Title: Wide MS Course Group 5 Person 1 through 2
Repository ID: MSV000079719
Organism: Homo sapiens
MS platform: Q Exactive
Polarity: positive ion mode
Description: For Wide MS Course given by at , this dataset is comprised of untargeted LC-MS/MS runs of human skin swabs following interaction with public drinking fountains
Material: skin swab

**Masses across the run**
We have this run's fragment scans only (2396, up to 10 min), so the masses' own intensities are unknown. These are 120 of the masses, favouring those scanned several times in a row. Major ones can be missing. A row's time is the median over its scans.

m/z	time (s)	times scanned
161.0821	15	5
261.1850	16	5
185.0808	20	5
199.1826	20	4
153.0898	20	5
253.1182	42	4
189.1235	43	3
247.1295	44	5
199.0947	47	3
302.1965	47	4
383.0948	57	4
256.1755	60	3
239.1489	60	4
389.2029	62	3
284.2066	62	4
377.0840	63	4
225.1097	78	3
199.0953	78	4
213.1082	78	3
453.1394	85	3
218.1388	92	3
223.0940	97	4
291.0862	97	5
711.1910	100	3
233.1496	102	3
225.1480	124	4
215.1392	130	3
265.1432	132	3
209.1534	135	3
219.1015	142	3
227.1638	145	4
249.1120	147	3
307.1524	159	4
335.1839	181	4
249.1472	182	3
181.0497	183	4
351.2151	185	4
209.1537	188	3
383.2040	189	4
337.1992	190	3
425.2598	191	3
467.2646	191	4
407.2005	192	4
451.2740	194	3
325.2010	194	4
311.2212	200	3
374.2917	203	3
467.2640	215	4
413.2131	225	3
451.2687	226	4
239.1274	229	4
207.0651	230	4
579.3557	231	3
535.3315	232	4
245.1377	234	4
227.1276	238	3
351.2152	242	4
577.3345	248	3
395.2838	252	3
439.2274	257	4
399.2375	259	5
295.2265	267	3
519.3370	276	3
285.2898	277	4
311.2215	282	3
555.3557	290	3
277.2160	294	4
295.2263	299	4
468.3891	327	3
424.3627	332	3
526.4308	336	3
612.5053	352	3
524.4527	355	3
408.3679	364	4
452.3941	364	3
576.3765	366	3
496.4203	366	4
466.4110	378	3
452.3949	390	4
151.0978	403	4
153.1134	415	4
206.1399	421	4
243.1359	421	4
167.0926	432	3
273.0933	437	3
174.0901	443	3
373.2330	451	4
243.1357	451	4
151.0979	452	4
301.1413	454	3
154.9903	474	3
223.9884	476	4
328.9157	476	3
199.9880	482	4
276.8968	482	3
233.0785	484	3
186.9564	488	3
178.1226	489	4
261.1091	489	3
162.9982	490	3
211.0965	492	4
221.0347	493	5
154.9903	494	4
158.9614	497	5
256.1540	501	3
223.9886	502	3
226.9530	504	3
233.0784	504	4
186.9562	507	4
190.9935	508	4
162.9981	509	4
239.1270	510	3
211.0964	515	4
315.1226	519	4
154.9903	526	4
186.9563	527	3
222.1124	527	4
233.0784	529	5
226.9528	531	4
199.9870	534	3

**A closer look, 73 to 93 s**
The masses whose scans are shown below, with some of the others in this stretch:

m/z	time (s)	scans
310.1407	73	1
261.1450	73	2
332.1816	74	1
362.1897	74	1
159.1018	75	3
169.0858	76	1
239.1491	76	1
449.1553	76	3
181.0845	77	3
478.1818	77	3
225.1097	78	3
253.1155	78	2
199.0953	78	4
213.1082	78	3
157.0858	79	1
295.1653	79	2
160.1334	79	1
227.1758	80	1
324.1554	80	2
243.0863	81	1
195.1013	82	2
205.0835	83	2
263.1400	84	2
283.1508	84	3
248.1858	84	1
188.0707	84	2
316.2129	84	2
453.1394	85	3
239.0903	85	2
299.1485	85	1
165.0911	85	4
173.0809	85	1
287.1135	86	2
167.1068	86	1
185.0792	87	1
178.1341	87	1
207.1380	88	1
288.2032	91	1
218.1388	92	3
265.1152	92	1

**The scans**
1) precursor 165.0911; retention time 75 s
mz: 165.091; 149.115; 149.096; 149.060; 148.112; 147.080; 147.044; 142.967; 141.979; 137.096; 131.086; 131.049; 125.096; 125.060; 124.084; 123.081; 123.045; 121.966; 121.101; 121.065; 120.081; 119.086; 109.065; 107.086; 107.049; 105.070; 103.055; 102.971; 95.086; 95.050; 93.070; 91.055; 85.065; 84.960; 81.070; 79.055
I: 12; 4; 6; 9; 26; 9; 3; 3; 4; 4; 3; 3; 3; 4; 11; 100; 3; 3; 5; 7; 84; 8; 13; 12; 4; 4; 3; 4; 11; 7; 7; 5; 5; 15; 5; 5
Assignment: Low-mass fragments fit 149.096 C10H13O+, 121.101 C9H13+, 121.065 C8H9O+, 120.081 C8H10N+, 119.086 C9H11+, 109.065 C7H9O+, 107.086 C8H11+, 95.086 C7H11+, 95.050 C6H7O+, 93.070 C7H9+, 91.055 C7H7+, 81.070 C6H9+.

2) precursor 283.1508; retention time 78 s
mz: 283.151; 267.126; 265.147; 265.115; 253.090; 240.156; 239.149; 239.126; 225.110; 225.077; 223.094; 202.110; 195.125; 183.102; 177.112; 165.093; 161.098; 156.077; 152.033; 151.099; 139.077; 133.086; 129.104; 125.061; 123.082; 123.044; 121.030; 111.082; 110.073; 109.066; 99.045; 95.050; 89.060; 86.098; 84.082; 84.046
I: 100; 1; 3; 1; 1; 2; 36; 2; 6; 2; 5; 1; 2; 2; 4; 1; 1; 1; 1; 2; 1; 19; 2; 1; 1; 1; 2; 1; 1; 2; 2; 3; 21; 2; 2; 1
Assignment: Tentative composition C13H24NaO5+. A better scan would help confirm this.
Annotated peaks:
283.151 C13H24NaO5+ precursor
239.126 C11H20NaO4+ (loss of C2H4O)
225.110 C10H18NaO4+ (loss of C3H6O)
223.094 C10H16NaO4+ (loss of C3H8O)
183.102 C10H15O3+
177.112 C8H17O4+
133.086 C6H13O3+
99.045 C5H7O2+
95.050 C6H7O+
89.060 C4H9O2+

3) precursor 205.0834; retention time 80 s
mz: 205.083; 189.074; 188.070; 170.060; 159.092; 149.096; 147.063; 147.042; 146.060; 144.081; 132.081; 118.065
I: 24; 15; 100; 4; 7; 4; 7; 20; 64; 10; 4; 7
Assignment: Tentative composition C10H14NaO3+. Much of the strong signal is not assigned to this ion.

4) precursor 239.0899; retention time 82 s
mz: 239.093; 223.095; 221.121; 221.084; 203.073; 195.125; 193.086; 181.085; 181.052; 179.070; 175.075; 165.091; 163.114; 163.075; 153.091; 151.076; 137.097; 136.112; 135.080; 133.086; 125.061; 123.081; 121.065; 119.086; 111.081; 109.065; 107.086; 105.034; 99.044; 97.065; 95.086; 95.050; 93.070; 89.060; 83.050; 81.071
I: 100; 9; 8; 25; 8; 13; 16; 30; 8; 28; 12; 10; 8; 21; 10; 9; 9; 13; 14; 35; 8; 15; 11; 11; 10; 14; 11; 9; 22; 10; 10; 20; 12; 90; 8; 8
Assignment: Precursor loses C2H4O2 to 179.070, CH2O2 + H2O to 175.075, C3H2O3 to 153.091. Low-mass fragments fit 137.097 C9H13O+, 133.086 C6H13O3+, 121.065 C8H9O+, 111.081 C7H11O+, 109.065 C7H9O+, 107.086 C8H11+, 99.044 C5H7O2+, 97.065 C6H9O+, 95.086 C7H11+, 95.050 C6H7O+, 93.070 C7H9+, 89.060 C4H9O2+.

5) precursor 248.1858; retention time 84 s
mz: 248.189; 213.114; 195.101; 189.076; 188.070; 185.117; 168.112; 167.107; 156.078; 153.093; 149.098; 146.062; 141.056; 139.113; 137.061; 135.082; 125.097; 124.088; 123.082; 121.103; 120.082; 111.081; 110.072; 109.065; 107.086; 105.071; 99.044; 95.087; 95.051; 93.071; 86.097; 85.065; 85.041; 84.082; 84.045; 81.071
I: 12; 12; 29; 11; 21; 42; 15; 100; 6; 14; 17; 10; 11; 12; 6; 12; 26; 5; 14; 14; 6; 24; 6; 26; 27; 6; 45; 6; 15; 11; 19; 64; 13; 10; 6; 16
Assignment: Ion C12H26NO4+, likely [M+NH4]+ of C12H22O4; structure open.
Annotated peaks:
248.189 C12H26NO4+ precursor
185.117 C10H17O3+
167.107 C10H15O2+
125.097 C8H13O+
111.081 C7H11O+
109.065 C7H9O+
107.086 C8H11+
99.044 C5H7O2+
85.065 C5H9O+

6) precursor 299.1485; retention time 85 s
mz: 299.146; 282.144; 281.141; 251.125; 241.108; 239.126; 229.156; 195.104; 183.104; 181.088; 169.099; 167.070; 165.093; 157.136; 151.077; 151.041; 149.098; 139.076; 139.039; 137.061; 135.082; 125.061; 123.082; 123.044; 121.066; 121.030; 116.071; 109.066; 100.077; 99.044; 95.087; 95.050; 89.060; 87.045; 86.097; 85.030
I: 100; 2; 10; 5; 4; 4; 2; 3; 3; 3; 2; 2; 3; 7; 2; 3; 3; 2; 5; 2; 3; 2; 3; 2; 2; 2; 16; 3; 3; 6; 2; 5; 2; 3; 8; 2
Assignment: Low-mass fragments fit 139.076 C8H11O2+, 121.066 C8H9O+, 116.071 C5H10NO2+, 99.044 C5H7O2+, 95.050 C6H7O+, 89.060 C4H9O2+, 86.097 C5H12N+.

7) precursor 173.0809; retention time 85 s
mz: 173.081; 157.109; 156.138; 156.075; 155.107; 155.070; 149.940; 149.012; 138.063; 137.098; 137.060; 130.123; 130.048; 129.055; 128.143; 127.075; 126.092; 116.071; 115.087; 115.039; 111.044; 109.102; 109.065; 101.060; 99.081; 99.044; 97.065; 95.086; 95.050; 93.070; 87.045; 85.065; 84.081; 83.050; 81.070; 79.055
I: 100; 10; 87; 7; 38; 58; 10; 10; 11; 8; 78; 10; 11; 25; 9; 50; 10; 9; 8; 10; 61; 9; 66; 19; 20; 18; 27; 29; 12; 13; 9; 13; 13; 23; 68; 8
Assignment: Precursor loses H2O to 155.070, 2 H2O to 137.060, CH2O2 to 127.075, CH2O2 + H2O to 109.065. Low-mass fragments fit 127.075 C7H11O2+, 116.071 C5H10NO2+, 115.087 C5H11N2O+, 115.039 C5H7O3+, 111.044 C6H7O2+, 109.065 C7H9O+, 101.060 C5H9O2+, 99.081 C6H11O+, 99.044 C5H7O2+, 97.065 C6H9O+, 95.086 C7H11+, 95.050 C6H7O+, 93.070 C7H9+, 87.045 C4H7O2+, 85.065 C5H9O+, 83.050 C5H7O+, 81.070 C6H9+, 79.055 C6H7+.

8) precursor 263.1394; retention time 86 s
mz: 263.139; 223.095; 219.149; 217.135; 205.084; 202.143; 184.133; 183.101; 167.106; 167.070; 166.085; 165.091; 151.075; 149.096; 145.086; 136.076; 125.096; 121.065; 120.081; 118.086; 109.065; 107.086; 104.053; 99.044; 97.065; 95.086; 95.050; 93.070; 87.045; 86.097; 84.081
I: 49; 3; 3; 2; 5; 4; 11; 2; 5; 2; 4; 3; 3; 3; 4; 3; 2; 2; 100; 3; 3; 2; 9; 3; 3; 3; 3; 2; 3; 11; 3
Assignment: Ion C14H19N2O3+, likely [M+H]+ of C14H18N2O3; structure open.
Annotated peaks:
263.139 C14H19N2O3+ precursor
167.106 C10H15O2+ (loss of C4H4N2O)
166.085 C9H12NO2+ (loss of C5H7NO)
120.081 C8H10N+
86.097 C5H12N+
Ranked candidates for C14H18N2O3 [M+H]+:
Prolylyphenylalanine, O=C(O)C(Cc1ccccc1)NC(=O)C1CCCN1: 29%
not listed: 71%

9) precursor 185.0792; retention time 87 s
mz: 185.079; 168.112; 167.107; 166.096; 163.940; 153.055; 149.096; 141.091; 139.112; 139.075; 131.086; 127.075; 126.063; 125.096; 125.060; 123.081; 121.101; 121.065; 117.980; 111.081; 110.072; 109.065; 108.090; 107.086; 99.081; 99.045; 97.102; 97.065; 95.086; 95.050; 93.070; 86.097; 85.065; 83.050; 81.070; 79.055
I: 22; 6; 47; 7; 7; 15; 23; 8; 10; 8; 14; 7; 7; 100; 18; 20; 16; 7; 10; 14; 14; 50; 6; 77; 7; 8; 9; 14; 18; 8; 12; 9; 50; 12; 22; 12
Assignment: Low-mass fragments fit 141.091 C8H13O2+, 131.086 C10H11+, 127.075 C7H11O2+, 125.096 C8H13O+, 125.060 C7H9O2+, 121.065 C8H9O+, 109.065 C7H9O+, 107.086 C8H11+, 99.081 C6H11O+, 95.086 C7H11+, 85.065 C5H9O+.

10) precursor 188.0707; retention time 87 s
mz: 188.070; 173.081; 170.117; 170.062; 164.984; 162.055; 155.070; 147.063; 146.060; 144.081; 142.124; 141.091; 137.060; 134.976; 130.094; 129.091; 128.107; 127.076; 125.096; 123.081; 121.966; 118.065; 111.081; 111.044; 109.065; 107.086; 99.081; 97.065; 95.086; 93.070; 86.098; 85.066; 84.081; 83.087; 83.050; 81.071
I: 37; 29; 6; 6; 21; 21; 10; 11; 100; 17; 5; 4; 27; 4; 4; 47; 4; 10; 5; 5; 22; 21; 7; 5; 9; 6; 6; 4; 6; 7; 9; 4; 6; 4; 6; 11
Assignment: The ion is C11H10NO2+.

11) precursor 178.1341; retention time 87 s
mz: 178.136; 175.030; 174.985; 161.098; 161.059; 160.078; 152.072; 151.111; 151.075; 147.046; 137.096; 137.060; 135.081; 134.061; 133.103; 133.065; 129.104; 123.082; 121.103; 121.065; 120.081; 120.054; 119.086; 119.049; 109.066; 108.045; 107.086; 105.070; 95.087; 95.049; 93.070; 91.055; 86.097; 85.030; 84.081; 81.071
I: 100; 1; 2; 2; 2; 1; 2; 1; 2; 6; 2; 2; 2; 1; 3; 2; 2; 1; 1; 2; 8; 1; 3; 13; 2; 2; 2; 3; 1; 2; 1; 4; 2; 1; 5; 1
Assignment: Low-mass fragments fit 135.081 C9H11O+, 121.065 C8H9O+, 120.081 C8H10N+, 119.086 C9H11+, 107.086 C8H11+, 105.070 C8H9+, 93.070 C7H9+, 91.055 C7H7+, 84.081 C5H10N+.

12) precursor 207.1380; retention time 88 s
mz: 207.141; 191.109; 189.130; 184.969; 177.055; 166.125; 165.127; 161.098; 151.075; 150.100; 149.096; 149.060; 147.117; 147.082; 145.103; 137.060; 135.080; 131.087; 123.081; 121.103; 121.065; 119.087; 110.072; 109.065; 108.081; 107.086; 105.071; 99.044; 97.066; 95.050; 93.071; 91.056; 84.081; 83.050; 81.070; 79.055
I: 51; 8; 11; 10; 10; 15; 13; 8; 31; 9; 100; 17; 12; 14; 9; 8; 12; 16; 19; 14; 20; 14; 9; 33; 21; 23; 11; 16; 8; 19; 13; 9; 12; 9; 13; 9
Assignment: Precursor loses C2H2O to 165.127, C4H8 to 151.075, C2H4O2 to 147.117. Low-mass fragments fit 165.127 C11H17O+, 147.117 C11H15+, 137.060 C8H9O2+, 135.080 C9H11O+, 121.065 C8H9O+, 109.065 C7H9O+, 107.086 C8H11+, 99.044 C5H7O2+, 95.050 C6H7O+, 84.081 C5H10N+, 83.050 C5H7O+, 81.070 C6H9+, 79.055 C6H7+.

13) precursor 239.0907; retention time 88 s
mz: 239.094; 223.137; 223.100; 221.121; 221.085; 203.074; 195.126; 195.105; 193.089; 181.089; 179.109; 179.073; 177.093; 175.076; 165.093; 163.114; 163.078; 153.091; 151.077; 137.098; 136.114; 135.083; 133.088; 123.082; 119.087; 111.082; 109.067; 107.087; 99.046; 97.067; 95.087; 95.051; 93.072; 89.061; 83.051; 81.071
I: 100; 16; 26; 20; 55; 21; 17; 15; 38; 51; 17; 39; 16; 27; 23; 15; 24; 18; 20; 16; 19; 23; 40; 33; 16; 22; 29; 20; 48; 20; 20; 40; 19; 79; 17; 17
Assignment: Precursor loses CH2O2 + H2O to 175.076, C3H2O3 to 153.091.

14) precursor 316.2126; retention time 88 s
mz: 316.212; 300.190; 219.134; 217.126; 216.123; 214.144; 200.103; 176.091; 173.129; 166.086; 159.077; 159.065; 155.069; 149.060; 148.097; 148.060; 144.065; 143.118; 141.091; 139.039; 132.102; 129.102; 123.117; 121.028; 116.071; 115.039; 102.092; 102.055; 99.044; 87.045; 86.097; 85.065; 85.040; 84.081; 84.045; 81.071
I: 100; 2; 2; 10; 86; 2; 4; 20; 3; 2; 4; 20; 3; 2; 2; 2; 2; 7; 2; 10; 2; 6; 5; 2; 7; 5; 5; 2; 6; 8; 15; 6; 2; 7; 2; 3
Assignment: Ion C16H30NO5+, likely [M+H]+ of C16H29NO5; structure open.
Annotated peaks:
316.212 C16H30NO5+ precursor
216.123 C10H18NO4+
176.091 C7H14NO4+
159.065 C7H11O4+
139.039 C7H7O3+
123.117 C9H15+
116.071 C5H10NO2+
115.039 C5H7O3+
102.092 C5H12NO+
99.044 C5H7O2+
87.045 C4H7O2+
86.097 C5H12N+
85.065 C5H9O+
84.081 C5H10N+

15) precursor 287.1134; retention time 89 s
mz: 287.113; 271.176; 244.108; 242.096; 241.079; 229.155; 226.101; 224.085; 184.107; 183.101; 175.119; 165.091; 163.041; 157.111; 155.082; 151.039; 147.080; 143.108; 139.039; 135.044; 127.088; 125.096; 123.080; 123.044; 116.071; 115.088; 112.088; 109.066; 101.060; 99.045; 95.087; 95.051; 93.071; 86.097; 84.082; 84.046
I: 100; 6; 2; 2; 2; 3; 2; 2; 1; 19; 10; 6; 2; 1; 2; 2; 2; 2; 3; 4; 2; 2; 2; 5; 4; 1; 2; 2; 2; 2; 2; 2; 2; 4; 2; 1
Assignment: Low-mass fragments fit 155.082 C7H11N2O2+, 123.044 C7H7O2+, 116.071 C5H10NO2+, 101.060 C5H9O2+, 86.097 C5H12N+.

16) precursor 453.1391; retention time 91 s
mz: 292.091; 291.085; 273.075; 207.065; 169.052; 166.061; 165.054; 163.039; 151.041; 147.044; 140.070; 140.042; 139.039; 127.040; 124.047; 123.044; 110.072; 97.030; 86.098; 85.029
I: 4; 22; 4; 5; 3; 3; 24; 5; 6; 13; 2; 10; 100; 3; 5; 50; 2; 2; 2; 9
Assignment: [M+H]+ of C21H24O11; a weak lead is Catechin 7-O-glucopyranoside, OCC1OC(Oc2cc(O)c3c(c2)OC(c2ccc(O)c(O)c2)C(O)C3)C(O)C(O)C1O or something close to it.
Annotated peaks:
291.085 C15H15O6+
207.065 C11H11O4+
165.054 C9H9O3+
163.039 C9H7O3+
147.044 C9H7O2+
139.039 C7H7O3+
123.044 C7H7O2+
85.029 C4H5O2+

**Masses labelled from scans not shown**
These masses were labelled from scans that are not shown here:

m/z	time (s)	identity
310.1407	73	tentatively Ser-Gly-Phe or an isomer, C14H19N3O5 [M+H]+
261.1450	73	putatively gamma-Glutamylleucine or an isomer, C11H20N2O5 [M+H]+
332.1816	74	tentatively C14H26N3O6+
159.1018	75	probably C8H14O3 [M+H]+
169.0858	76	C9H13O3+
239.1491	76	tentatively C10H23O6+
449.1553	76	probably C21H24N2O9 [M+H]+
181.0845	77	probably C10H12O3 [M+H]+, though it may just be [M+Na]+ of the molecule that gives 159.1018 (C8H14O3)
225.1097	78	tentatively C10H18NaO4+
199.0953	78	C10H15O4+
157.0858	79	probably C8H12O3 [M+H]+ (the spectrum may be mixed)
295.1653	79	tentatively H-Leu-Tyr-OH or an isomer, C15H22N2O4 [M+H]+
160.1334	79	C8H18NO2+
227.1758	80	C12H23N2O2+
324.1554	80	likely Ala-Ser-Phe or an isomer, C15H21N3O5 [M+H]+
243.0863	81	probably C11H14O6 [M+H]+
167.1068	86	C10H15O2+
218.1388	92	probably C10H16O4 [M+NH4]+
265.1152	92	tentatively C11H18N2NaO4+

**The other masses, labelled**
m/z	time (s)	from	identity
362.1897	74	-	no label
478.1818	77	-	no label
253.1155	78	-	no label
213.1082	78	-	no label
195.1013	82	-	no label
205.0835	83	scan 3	tentatively C10H14NaO3+ (the spectrum may be mixed)
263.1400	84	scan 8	probably C14H18N2O3 [M+H]+
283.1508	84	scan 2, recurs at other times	tentatively C13H24NaO5+ (perhaps background, or a peak's tail)
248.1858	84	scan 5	probably C12H22O4 [M+NH4]+
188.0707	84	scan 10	probably C11H10NO2+
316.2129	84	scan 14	probably C16H29NO5 [M+H]+
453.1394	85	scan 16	tentatively Catechin 7-O-glucopyranoside or an isomer, C21H24O11 [M+H]+
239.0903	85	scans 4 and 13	no label
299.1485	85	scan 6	no label
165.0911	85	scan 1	no label
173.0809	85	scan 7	no label
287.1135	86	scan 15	no label
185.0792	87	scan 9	no label
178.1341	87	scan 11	no label
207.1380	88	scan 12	no label
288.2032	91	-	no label